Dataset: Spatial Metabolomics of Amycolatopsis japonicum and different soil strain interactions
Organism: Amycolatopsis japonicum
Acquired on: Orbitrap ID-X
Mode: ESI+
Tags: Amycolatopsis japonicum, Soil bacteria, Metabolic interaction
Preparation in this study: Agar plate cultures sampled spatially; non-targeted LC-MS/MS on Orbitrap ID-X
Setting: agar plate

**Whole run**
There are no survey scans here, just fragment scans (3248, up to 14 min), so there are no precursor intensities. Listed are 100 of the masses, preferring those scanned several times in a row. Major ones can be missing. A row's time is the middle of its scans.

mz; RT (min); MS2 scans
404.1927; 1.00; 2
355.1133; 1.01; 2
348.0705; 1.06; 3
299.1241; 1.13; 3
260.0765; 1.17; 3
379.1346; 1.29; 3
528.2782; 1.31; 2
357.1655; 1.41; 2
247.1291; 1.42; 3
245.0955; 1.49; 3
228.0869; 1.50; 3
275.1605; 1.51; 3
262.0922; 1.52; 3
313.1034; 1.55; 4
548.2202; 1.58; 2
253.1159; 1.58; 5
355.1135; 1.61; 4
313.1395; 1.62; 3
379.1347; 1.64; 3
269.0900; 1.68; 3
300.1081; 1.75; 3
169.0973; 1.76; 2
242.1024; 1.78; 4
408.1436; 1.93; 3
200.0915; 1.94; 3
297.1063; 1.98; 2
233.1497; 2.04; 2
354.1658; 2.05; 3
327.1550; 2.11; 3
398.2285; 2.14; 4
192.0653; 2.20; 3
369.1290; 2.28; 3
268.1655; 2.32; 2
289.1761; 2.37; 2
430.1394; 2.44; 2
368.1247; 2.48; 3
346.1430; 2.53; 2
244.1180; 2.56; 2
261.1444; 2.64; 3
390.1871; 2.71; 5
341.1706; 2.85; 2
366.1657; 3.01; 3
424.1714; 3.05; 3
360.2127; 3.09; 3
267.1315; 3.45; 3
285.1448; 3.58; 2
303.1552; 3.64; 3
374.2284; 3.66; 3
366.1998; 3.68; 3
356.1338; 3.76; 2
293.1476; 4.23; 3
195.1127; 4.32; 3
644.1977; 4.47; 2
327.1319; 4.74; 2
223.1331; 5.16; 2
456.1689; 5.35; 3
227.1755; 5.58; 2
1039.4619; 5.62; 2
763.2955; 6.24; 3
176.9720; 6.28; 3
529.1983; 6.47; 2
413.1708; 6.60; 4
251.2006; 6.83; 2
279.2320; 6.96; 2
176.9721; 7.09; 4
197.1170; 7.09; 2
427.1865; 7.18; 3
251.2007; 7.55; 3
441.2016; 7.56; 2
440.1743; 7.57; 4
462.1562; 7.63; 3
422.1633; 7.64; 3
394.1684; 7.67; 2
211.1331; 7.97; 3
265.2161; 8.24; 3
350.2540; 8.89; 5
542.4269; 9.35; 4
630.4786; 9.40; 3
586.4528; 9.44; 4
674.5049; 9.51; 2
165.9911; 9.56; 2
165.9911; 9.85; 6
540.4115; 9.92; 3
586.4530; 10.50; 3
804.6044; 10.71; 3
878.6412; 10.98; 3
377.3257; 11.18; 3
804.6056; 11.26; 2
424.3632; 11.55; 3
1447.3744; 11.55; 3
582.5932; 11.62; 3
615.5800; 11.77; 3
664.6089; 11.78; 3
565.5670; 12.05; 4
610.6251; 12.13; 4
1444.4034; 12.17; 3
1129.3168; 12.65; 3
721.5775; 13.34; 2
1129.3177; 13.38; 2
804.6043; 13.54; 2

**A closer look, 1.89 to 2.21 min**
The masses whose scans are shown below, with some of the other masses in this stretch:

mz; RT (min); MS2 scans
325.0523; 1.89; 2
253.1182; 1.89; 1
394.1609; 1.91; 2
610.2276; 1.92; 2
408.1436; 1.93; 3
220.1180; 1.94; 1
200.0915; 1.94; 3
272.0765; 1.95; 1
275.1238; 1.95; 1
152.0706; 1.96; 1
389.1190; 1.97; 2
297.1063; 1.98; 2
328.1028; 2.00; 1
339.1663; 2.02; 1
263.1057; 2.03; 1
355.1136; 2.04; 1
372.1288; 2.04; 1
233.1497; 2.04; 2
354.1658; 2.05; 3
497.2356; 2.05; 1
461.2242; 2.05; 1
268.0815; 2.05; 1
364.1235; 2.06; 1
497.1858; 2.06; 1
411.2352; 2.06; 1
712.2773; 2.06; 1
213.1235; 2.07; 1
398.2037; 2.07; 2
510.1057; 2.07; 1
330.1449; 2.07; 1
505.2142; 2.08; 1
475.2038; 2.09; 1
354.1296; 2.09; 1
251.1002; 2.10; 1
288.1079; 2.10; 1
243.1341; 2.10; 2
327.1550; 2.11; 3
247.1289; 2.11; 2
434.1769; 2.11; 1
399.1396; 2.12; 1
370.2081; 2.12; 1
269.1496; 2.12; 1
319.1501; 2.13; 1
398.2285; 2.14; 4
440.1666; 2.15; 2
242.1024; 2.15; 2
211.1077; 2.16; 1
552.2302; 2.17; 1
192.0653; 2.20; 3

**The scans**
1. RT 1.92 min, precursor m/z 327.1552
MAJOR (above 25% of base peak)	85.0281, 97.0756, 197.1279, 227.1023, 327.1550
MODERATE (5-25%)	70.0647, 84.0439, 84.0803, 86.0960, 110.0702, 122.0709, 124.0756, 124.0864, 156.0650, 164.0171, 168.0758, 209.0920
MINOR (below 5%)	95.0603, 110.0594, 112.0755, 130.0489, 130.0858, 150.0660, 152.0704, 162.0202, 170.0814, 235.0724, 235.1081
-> Peaks explained: 197.1279 C10H17N2O2+, 97.0756 C5H9N2+. Best ion formula, uncertain: C15H23N2O6+. (p = 0.89)

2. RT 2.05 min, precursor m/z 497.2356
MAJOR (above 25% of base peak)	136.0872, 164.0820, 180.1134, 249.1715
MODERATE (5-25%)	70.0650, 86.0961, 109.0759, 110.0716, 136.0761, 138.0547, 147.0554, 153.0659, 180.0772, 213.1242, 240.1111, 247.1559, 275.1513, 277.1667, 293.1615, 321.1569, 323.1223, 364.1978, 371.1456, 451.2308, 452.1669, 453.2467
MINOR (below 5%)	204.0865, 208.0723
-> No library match. Candidate ion formulas, none certain: C21H33N6O8+, score 0.18. By mass alone: 153.0659 C7H9N2O2+, 136.0761 C8H10NO+, 109.0759 C6H9N2+, 86.0961 C5H12N+, 70.0650 C4H8N+.

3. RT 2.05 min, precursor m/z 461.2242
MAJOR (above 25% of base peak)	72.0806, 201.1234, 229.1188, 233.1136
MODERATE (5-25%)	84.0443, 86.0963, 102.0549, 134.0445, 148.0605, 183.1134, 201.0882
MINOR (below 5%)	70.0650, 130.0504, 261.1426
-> Peaks explained: 233.1136 C9H17N2O5+, 229.1188 C10H17N2O4+, 201.1234 C9H17N2O3+, 72.0806 C4H10N+. Likely formula C19H32N4O9 ([M+H]+, ion C19H33N4O9+). (p = 0.97)

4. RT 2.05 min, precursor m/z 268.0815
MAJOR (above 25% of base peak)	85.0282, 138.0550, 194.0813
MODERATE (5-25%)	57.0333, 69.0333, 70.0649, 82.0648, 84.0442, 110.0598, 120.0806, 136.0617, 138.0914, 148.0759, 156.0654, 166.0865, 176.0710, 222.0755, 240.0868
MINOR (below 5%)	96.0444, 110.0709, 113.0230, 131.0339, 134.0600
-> Peaks explained: 194.0813 C10H12NO3+, 138.0550 C7H8NO2+, 110.0598 C6H8NO+, 85.0282 C4H5O2+. The ion is C12H14NO6+. (p = 0.95)

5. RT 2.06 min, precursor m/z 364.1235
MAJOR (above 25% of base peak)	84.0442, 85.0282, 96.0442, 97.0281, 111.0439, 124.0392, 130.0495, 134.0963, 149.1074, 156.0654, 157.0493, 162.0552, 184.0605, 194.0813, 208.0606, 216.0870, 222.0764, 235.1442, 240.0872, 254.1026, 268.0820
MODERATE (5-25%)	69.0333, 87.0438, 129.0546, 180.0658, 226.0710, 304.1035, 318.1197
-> Assigned ions: 240.0872 C11H14NO5+, 184.0605 C8H10NO4+, 156.0654 C7H10NO3+. The ion is C14H22NO10+. (p = 0.95) Likely class: Carboxylic acids and derivatives.

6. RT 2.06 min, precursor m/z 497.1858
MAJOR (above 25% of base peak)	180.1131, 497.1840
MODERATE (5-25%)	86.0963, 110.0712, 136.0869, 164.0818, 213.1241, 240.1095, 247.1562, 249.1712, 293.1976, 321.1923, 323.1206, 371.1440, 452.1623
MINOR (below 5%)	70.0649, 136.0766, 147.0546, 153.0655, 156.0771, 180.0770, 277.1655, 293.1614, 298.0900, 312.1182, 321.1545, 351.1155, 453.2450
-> Likely formula C19H30N4O10 ([M+Na]+, ion C19H30N4NaO10+). (p = 0.80) Likely class: Carboxylic acids and derivatives. Another ion of the same compound would help confirm this.

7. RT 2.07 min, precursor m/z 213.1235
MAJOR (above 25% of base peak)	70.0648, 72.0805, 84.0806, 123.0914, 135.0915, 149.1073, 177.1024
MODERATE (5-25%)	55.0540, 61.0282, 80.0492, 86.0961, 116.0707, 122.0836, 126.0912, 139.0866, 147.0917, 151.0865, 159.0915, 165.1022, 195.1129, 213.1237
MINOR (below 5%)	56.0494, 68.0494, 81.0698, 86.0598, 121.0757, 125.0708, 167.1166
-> The ion is C10H17N2O3+. A better scan would help confirm this. (p = 0.97)

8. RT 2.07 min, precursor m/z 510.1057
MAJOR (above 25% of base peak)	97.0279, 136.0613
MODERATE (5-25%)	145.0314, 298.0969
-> Assigned ions: 298.0969 C11H16N5O3S+, 136.0613 C5H6N5+, 97.0279 C5H5O2+. Likely formula C16H24N5O10PS ([M+H]+, ion C16H25N5O10PS+). (p = 0.83). Likely class: Purine nucleotides.
Structure candidates for C16H24N5O10PS [M+H]+, most likely first: CSCC1OC(n2cnc3c(=N)n(C4OC(COP(=O)(O)O)C(O)C4O)cnc32)C(O)C1O (in silico): 11%; something else: 89%

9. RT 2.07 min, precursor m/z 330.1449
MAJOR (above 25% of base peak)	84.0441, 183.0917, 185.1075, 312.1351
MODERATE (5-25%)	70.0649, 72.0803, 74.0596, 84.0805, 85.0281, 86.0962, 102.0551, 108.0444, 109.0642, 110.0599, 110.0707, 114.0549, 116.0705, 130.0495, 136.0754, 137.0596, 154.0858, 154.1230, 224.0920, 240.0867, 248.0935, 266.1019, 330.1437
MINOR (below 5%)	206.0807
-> Assigned ions: 185.1075 C12H13N2+, 183.0917 C12H11N2+, 84.0441 C4H6NO+. Best ion formula, uncertain: C17H20N3O4+. (p = 0.80)

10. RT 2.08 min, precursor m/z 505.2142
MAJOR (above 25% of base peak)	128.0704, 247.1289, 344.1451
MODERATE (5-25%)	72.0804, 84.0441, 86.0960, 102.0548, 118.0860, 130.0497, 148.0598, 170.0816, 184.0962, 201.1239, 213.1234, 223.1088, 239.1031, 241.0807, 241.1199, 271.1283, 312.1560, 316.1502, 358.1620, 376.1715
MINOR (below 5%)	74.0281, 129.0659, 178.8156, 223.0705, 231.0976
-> Assigned ions: 344.1451 C14H22N3O7+, 247.1289 C10H19N2O5+, 128.0704 C6H10NO2+. Best ion formula, uncertain: C20H33N4O11+. (p = 0.65).
Structure candidates for C20H32N4O11 [M+H]+, most likely first: CCCC(NC(=O)CCC(NC(=O)CCC(NC(=O)CCC(N)C(=O)O)C(=O)O)C(=O)O)C(=O)O: 14%; something else: 86%

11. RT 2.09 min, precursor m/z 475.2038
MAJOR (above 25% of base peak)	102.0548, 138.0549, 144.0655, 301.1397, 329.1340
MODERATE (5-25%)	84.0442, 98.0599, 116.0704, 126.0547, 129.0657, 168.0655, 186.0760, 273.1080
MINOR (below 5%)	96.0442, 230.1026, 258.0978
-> Appears at about the same time as scan 6, and together they fit one molecule, C19H30N4O10, as [M+Na]+ there and [M+H]+ here. That would make the ion C19H31N4O10+.
Structure candidates, most likely first: (NAM)-Aq, CC(=O)NC1C(O)OC(CO)C(O)C1OC(C)C(=O)NC(C)C(=O)NC(CCC(=O)O)C(N)=O as [M+H-H2O]+: 23%; CC(=O)NC1C2OCC(O2)C(O)C1OC(C)C(=O)NC(C)C(=O)NC(CCC(=O)O)C(N)=O as [M+H]+ (in silico): 8%; CC(=O)NC(C=O)C(OC(C)C(=O)NC(C)C(=O)NC(CCC(=O)O)C(N)=O)C(O)C(O)CO as [M+H-H2O]+: 3%; something else: 66%

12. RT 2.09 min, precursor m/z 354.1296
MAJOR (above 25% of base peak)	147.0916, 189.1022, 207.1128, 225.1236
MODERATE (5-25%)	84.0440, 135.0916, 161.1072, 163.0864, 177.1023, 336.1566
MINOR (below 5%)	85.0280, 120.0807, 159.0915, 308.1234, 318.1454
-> Fragments: 225.1236 C11H17N2O3+, 207.1128 C11H15N2O2+, 189.1022 C11H13N2O+, 147.0916 C9H11N2+. Best ion formula, uncertain: C15H20N3O7+. (p = 0.60)

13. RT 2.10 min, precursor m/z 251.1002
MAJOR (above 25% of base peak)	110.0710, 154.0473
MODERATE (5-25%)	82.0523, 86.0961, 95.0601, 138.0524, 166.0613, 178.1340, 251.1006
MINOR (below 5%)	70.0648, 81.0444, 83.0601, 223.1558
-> Fragments: 154.0473 C5H9NNaO3+, 138.0524 C5H9NNaO2+, 95.0601 C5H7N2+, 86.0961 C5H12N+. Likely formula C10H16N2O4 ([M+Na]+, ion C10H16N2NaO4+). (p = 0.96).
Structure candidates for C10H16N2O4 [M+Na]+, most likely first: 1-[(2S)-2-acetamidopropanoyl]pyrrolidine-2-carboxylic acid, CC(=O)NC(C)C(=O)N1CCCC1C(=O)O: 11%; Hydroxyprolyl-Proline, O=C(O)C1CCCN1C(=O)C1CC(O)CN1: 5%; something else: 84%

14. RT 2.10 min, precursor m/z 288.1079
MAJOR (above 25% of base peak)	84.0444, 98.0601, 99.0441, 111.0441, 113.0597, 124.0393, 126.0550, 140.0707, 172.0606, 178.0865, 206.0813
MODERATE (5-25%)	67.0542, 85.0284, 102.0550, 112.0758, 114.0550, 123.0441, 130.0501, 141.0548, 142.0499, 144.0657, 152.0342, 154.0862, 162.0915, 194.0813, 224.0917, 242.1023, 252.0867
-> Peaks explained: 206.0813 C11H12NO3+, 126.0550 C6H8NO2+, 111.0441 C6H7O2+, 84.0444 C4H6NO+. Likely formula C12H17NO7 ([M+H]+, ion C12H18NO7+). (p = 0.92)

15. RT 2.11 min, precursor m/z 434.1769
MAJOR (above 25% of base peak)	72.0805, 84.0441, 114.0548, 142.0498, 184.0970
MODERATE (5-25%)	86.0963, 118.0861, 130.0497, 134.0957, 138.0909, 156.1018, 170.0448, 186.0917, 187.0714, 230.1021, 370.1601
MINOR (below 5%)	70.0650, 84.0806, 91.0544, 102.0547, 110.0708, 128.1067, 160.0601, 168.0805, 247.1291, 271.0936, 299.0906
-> Assigned product ions: 142.0498 C6H8NO3+, 114.0548 C5H8NO2+. Best ion formula, uncertain: C17H28N3O10+. (p = 0.51)

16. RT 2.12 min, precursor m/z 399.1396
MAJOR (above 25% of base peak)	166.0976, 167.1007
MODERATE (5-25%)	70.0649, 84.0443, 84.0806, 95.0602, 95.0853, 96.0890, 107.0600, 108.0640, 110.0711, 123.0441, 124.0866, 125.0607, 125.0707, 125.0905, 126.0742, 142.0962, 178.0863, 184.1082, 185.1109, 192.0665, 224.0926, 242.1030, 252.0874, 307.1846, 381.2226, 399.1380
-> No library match. Formula: undetermined. By mass alone: 166.0976 C8H12N3O+, 125.0707 C6H9N2O+, 110.0711 C5H8N3+, 107.0600 C6H7N2+, 95.0853 C7H11+.

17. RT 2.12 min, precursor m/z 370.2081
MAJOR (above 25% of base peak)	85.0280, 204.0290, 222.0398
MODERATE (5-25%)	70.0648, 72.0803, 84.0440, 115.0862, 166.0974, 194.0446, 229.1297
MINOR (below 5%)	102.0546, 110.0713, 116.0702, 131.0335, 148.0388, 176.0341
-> The ion is C16H28N5O5+. A better scan would help confirm this. Some main peaks are unassigned, so the spectrum may be mixed.

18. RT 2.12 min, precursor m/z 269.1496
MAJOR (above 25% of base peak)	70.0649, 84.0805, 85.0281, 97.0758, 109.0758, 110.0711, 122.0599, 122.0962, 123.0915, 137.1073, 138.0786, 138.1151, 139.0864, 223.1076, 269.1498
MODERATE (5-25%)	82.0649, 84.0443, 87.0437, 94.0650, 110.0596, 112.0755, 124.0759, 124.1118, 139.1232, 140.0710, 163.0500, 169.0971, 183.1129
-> Fragment formulas: 137.1073 C8H13N2+, 123.0915 C7H11N2+, 122.0962 C8H12N+, 122.0599 C7H8NO+, 97.0758 C5H9N2+, 85.0281 C4H5O2+. Best ion formula, uncertain: C13H21N2O4+. (p = 0.60)

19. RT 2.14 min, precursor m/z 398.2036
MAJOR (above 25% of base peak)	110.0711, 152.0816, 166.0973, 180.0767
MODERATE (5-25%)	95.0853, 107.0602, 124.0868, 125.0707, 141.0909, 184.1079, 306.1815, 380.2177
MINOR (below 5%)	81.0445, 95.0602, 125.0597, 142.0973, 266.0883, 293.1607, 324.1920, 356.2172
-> Fragment formulas: 184.1079 C8H14N3O2+, 180.0767 C8H10N3O2+, 166.0973 C8H12N3O+, 152.0816 C7H10N3O+, 110.0711 C5H8N3+, 95.0853 C7H11+. Likely formula C17H27N5O6 ([M+H]+, ion C17H28N5O6+). (p = 0.98).
Structure candidates for C17H27N5O6 [M+H]+, most likely first: CC(=O)NC(Cc1cnc[nH]1)C(=O)NC(CC(C)C)C(=O)NC(CO)C(=O)O (in silico): 8%; CCC(C)C(NC(=O)C(Cc1cnc[nH]1)NC(C)=O)C(=O)NC(CO)C(=O)O (in silico): 4%; something else: 88%

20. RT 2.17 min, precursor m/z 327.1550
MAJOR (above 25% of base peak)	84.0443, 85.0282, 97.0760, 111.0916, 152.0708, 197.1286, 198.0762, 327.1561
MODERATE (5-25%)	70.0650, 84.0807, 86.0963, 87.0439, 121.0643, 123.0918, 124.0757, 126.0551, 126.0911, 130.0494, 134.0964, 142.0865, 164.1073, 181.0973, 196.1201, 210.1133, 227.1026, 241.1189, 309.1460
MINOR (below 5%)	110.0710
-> Best ion formula, uncertain: C15H23N2O6+. A better scan would help confirm this. (p = 0.71).
Structure candidates for C15H22N2O6 [M+H]+, most likely first: Nipradilol, CC(C)NCC(O)COc1cccc2c1OCC(O[N+](=O)[O-])C2: 29%; something else: 71%

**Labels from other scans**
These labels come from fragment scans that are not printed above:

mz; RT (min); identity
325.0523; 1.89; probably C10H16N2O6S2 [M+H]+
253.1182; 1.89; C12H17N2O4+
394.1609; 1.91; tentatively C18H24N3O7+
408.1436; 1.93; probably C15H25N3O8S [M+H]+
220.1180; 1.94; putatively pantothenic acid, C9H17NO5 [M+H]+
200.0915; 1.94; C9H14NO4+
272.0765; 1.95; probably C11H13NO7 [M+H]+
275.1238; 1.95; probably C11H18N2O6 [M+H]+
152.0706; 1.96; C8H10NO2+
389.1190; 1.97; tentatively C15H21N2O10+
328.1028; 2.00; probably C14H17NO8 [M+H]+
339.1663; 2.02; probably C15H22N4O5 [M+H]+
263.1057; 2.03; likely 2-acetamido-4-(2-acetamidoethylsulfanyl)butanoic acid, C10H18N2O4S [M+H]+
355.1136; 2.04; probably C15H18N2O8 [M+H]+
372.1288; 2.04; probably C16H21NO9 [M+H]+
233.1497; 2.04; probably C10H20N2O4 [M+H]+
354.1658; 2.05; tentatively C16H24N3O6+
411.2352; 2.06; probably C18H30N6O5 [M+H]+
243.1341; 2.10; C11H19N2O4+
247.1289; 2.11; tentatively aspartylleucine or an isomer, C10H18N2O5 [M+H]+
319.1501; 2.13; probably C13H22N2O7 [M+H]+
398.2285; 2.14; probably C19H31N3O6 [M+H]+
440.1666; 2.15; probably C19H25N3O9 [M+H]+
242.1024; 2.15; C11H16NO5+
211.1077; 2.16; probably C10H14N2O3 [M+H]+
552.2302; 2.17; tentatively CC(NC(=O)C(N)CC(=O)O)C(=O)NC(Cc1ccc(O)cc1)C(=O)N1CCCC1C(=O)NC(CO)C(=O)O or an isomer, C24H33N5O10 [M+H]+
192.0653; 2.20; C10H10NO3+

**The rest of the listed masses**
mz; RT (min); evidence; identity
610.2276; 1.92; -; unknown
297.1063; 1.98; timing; probably [M+Na]+ of the molecule that gives 275.1238 (C11H18N2O6)
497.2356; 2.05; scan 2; unknown
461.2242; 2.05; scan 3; probably C19H32N4O9 [M+H]+
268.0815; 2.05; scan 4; C12H14NO6+
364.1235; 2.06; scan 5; C14H22NO10+
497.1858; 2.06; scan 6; probably C19H30N4O10 [M+Na]+
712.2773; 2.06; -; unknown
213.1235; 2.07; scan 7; probably C10H17N2O3+
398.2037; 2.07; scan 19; probably C17H27N5O6 [M+H]+
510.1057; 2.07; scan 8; probably C16H24N5O10PS [M+H]+
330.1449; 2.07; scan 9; tentatively C17H20N3O4+
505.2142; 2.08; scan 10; tentatively C20H33N4O11+
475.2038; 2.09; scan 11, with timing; probably [M+H]+ of the molecule that gives 497.1858 (C19H30N4O10)
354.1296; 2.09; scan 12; tentatively C15H20N3O7+
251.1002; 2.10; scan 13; probably C10H16N2O4 [M+Na]+
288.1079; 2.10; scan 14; probably C12H17NO7 [M+H]+
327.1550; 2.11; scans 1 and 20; tentatively C15H23N2O6+
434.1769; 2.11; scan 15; tentatively C17H28N3O10+
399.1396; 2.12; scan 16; unknown
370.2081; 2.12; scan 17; probably C16H28N5O5+ (the spectrum may be mixed)
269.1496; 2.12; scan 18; tentatively C13H21N2O4+

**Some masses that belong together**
- At 1.95 min, 2 masses probably come from one molecule, C11H18N2O6: 275.1238 [M+H]+ and 297.1063 [M+Na]+.
- At 2.06 min, 2 masses probably come from one molecule, C19H30N4O10: 497.1858 [M+Na]+ and 475.2038 [M+H]+.